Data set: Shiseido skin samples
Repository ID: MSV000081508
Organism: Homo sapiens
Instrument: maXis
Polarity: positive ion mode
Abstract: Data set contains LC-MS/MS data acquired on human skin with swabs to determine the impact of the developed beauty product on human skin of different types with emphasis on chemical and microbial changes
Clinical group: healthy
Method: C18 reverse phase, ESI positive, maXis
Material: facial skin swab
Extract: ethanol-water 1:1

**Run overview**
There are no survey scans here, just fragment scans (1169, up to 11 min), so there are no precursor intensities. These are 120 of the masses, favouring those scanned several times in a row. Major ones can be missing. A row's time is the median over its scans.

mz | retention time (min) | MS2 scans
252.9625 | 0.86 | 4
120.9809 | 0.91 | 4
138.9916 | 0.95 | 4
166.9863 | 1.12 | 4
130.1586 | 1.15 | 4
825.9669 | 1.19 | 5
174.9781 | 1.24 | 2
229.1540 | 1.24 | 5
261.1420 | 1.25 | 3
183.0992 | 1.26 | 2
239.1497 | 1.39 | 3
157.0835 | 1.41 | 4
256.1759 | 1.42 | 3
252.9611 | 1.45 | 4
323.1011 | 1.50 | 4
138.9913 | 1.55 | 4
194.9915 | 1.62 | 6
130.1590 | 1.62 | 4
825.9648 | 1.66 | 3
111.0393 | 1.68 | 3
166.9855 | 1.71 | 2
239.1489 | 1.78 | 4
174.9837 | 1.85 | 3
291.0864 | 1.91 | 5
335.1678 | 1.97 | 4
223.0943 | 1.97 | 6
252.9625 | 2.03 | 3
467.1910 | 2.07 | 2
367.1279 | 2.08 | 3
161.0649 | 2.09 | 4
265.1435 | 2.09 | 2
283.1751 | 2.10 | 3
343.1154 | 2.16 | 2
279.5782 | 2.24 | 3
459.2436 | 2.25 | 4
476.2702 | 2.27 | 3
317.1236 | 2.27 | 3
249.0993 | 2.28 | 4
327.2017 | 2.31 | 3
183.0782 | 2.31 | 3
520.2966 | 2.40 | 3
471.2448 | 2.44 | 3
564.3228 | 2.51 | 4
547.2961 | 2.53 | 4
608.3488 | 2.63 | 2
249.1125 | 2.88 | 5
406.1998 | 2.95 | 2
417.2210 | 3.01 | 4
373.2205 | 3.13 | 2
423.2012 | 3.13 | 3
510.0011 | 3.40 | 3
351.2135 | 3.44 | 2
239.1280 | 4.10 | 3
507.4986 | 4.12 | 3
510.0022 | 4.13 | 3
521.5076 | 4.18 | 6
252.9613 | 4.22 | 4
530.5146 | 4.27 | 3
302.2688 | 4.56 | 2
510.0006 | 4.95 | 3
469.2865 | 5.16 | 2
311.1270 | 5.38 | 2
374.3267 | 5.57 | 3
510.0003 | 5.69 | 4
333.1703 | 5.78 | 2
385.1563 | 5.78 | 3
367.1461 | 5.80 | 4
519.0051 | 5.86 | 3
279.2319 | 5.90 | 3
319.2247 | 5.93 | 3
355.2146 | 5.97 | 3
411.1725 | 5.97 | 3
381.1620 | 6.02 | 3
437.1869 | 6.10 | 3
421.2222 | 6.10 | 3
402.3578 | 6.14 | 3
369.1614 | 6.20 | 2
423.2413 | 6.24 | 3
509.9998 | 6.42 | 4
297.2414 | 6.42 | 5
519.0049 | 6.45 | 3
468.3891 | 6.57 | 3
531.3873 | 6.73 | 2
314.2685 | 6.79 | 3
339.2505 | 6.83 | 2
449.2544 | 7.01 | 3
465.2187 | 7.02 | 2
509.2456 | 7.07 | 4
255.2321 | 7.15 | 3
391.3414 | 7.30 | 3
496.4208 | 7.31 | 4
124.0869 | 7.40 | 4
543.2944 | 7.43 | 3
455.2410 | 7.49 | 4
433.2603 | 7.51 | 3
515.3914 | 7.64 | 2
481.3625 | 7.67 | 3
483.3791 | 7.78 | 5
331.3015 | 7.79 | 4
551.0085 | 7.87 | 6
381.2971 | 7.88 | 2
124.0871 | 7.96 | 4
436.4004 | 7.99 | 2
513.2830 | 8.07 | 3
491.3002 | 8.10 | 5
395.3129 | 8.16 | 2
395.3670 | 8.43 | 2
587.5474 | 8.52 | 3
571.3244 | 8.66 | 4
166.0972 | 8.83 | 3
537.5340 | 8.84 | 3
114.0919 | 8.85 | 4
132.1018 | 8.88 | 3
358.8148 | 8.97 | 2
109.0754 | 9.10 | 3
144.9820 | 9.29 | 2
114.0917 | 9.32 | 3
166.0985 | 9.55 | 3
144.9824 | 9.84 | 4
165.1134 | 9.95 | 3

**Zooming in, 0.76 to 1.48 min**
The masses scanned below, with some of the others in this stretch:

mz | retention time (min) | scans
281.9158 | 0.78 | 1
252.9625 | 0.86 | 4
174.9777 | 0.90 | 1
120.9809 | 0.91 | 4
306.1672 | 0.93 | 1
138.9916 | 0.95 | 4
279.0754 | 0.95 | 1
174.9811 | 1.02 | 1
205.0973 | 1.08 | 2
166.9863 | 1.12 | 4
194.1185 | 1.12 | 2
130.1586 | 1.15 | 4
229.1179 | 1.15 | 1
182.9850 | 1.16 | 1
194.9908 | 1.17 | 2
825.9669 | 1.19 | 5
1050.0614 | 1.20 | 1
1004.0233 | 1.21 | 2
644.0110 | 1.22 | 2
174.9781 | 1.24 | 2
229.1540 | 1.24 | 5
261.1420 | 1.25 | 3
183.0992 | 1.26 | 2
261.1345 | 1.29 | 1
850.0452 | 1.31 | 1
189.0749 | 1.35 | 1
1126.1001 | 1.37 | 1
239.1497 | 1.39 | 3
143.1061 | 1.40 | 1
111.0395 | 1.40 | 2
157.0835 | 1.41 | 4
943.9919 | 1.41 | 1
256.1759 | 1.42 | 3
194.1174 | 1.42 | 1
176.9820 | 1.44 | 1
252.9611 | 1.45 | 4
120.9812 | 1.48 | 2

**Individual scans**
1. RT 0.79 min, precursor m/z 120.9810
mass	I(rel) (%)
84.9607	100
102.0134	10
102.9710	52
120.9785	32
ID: Likely inorganic or metal-containing ion. This scan alone may not settle the call.

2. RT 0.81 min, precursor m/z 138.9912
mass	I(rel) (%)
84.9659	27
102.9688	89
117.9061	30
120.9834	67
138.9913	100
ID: Reads as calcium adduct ion (CaCH7O5+).

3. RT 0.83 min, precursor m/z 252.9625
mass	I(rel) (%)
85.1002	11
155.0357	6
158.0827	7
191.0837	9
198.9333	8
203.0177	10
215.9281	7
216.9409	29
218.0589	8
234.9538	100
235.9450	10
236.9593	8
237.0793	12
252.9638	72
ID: Likely inorganic or metal-containing ion.

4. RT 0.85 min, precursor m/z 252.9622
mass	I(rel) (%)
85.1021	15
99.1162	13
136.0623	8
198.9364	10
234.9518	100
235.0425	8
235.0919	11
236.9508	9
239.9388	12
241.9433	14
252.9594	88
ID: Likely inorganic or metal-containing ion. This scan alone may not settle the call.

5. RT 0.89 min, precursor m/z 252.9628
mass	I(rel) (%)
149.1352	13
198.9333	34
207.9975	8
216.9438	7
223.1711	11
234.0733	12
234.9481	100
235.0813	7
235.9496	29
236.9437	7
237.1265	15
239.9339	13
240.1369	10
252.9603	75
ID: Likely inorganic or metal-containing ion.

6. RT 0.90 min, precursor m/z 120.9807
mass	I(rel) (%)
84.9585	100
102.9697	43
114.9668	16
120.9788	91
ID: Likely inorganic or metal-containing ion. This scan alone may not settle the call.

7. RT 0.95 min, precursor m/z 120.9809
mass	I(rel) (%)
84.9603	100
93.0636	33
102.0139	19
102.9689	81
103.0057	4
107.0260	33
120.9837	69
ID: Reads as calcium adduct ion (CaCH5O4+). This scan alone may not settle the call.

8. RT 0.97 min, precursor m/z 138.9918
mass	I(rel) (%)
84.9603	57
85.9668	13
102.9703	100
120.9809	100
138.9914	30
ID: Reads as calcium adduct ion (CaCH7O5+).

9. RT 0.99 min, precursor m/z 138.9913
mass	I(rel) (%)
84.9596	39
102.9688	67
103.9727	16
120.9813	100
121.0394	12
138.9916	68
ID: Likely inorganic or metal-containing ion.

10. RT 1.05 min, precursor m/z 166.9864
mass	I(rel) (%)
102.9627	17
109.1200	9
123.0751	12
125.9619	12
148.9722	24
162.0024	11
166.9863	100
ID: Likely inorganic or metal-containing ion. This scan alone may not settle the call.

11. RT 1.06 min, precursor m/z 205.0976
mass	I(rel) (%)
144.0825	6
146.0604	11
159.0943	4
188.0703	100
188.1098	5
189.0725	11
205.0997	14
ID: [M+H]+ of C11H12N2O2, probably Tryptophan, NC(Cc1c[nH]c2ccccc12)C(=O)O. Class: Indoles and derivatives. This scan alone may not settle the call.
Annotated peaks: 144.0825 C10H10N+ (loss of CH3NO2); 146.0604 C9H8NO+ (loss of C2H5NO); 188.0703 C11H10NO2+ (loss of NH3); 205.0997 C11H13N2O2+ (precursor)
Chance of each structure for C11H12N2O2 [M+H]+: 72% Tryptophan, NC(Cc1c[nH]c2ccccc12)C(=O)O; 28% other

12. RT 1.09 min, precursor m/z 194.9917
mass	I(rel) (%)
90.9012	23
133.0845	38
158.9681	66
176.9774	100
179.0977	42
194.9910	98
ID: Likely inorganic or metal-containing ion.

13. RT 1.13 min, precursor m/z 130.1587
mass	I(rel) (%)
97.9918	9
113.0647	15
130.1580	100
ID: The ion is C8H20N+. This scan alone may not settle the call.

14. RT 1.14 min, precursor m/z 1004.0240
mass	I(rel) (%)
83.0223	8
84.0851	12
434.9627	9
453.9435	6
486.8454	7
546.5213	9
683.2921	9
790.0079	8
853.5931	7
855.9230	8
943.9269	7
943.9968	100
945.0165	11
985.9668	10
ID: Mass differences fit C2H4O2 to 943.9968. Low-mass fragments fit 83.0223 C3H3N2O+. Formula: undetermined. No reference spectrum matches.

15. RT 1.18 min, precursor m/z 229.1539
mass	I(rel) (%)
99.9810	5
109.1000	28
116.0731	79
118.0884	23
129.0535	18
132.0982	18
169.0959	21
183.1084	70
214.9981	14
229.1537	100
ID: The ion is C11H21N2O3+. This scan alone may not settle the call.

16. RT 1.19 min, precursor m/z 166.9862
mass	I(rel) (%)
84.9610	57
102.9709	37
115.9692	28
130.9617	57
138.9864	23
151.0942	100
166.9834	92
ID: Likely inorganic or metal-containing ion.

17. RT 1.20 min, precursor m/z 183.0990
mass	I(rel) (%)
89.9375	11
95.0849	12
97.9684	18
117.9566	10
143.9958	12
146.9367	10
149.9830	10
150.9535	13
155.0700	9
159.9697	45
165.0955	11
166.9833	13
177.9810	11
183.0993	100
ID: Likely inorganic or metal-containing ion. This scan alone may not settle the call.

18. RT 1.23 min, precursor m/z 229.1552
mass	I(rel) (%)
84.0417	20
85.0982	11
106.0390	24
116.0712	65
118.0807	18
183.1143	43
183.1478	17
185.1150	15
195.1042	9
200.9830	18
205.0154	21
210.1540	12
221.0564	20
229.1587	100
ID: Mass differences fit C2H6O to 183.1143. Low-mass fragments fit 116.0712 C5H10NO2+. Tentative formulas, best first: C11H21N2O3+, score 0.43. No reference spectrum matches.

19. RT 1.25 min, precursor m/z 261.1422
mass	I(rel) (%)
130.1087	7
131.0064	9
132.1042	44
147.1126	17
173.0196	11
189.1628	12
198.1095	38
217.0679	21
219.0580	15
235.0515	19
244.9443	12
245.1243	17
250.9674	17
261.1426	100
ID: Ion formula probably C11H21N2O5+. This scan alone may not settle the call. Some main peaks are unassigned, so the spectrum may be mixed.

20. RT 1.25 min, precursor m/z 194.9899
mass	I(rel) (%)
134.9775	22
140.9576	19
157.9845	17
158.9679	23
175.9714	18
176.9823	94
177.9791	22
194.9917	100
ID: The ion is C6H4NaO6+. This scan alone may not settle the call.

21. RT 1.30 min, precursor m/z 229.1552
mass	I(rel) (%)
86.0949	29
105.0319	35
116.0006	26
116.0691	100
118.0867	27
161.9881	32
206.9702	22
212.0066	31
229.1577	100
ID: Ion C11H21N2O3+, likely [M+H]+ of C11H20N2O3; structure open. Class: Carboxylic acids and derivatives. This scan alone may not settle the call.
Annotated peaks: 86.0949 C5H12N+ (loss of C6H9NO3); 105.0319 C7H5O+; 116.0691 C5H10NO2+ (loss of C6H11NO); 118.0867 C5H12NO2+ (loss of C6H9NO)
Chance of each structure for C11H20N2O3 [M+H]+: 17% H-Ile-Pro-OH, CCC(C)C(N)C(=O)N1CCCC1C(=O)O; 9% Leucylproline, CC(C)CC(N)C(=O)N1CCCC1C(=O)O; 74% other

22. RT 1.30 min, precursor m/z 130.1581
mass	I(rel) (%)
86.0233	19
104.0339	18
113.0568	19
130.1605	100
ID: The ion is C8H20N+. This scan alone may not settle the call.

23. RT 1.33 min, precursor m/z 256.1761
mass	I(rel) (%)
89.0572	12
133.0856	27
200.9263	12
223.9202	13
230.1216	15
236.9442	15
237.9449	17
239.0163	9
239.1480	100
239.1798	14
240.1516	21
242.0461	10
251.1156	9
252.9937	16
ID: The ion is C10H26NO6+. This scan alone may not settle the call.

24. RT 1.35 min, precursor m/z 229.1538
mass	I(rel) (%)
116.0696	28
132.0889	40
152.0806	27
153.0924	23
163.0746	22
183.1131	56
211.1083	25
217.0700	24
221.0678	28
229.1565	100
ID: Ion C11H21N2O3+, likely [M+H]+ of C11H20N2O3; structure open. Class: Carboxylic acids and derivatives. This scan alone may not settle the call.
Annotated peaks: 116.0696 C5H10NO2+ (loss of C6H11NO); 153.0924 C9H13O2+ (loss of C2H8N2O); 183.1131 C9H15N2O2+ (loss of C2H6O); 229.1565 C11H21N2O3+ (precursor)

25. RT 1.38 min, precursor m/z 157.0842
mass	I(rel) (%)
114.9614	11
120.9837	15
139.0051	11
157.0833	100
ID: Ion formula probably C6H14NaO3+. This scan alone may not settle the call.

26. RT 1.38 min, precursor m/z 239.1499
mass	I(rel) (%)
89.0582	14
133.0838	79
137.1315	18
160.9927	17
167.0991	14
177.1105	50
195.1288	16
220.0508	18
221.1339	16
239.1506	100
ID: Ion formula probably C10H23O6+.

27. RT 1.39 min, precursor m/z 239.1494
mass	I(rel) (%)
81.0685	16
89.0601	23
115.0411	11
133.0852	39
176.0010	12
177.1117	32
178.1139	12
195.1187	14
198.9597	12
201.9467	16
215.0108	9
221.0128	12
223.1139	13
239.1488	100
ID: The ion is C10H23O6+. This scan alone may not settle the call.

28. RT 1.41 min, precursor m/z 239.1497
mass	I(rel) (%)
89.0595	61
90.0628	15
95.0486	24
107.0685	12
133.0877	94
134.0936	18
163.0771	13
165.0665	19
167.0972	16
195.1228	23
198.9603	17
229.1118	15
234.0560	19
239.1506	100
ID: Tentatively pentaethylene glycol, OCCOCCOCCOCCOCCO (C10H22O6, [M+H]+).
Annotated peaks: 89.0595 C4H9O2+ (loss of C6H14O4); 95.0486 C6H7O+; 107.0685 C4H11O3+ (loss of C6H12O3); 133.0877 C6H13O3+ (loss of C4H10O3); 195.1228 C8H19O5+ (loss of C2H4O); 239.1506 C10H23O6+ (precursor)
Chance of each structure for C10H22O6 [M+H]+: 52% pentaethylene glycol, OCCOCCOCCOCCOCCO; 48% other

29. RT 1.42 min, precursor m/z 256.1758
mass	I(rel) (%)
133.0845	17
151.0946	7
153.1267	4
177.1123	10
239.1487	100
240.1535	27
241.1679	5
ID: Comes out with scan 28, and together they fit one molecule, C10H22O6, as [M+H]+ there and [M+NH4]+ here. That would make the ion C10H26NO6+.
Annotated peaks: 133.0845 C6H13O3+; 177.1123 C8H17O4+; 239.1487 C10H23O6+ (loss of NH3)

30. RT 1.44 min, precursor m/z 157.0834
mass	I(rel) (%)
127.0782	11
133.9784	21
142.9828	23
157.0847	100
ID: Ion formula probably C6H14NaO3+. This scan alone may not settle the call.

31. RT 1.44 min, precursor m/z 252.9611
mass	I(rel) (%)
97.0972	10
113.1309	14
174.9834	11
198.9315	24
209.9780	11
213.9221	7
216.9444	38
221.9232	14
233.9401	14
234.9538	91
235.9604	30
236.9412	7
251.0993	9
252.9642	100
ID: Likely inorganic or metal-containing ion. This scan alone may not settle the call.

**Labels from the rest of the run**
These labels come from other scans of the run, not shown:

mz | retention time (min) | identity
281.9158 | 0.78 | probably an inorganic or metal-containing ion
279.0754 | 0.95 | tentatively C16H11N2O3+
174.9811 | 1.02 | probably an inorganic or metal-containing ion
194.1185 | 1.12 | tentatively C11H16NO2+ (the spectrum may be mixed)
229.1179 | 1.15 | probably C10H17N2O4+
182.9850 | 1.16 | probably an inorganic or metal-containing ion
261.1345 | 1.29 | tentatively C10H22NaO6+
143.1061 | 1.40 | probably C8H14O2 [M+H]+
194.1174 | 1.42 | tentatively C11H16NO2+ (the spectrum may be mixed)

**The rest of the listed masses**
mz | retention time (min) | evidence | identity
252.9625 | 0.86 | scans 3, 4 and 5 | probably an inorganic or metal-containing ion
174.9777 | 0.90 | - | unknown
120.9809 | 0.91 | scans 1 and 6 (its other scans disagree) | probably an inorganic or metal-containing ion
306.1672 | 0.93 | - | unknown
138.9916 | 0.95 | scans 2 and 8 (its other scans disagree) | probably a calcium adduct ion
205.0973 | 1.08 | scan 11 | likely Tryptophan, C11H12N2O2 [M+H]+
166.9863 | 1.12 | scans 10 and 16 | probably an inorganic or metal-containing ion
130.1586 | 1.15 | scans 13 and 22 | probably C8H20N+
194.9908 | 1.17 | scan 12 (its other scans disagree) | probably an inorganic or metal-containing ion
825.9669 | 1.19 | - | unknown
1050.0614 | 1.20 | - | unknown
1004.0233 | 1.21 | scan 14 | unknown
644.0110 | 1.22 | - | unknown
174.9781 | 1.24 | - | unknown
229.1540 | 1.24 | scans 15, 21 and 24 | probably C11H20N2O3 [M+H]+
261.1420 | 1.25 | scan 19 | tentatively C11H21N2O5+ (the spectrum may be mixed)
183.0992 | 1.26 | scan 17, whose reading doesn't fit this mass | unknown
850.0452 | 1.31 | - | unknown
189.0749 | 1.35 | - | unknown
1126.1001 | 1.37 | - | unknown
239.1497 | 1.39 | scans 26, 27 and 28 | tentatively pentaethylene glycol, C10H22O6 [M+H]+, usually a lab contaminant
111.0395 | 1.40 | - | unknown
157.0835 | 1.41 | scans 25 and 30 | tentatively C6H14NaO3+
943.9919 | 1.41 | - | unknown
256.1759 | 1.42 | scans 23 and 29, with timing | probably [M+NH4]+ of the molecule that gives 239.1497 (tentatively pentaethylene glycol), usually a lab contaminant
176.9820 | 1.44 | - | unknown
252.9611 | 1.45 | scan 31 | probably an inorganic or metal-containing ion
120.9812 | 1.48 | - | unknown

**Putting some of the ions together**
- At 1.39 min, 2 masses probably come from one molecule, tentatively pentaethylene glycol (C10H22O6), usually a lab contaminant: 239.1497 [M+H]+ and 256.1759 [M+NH4]+.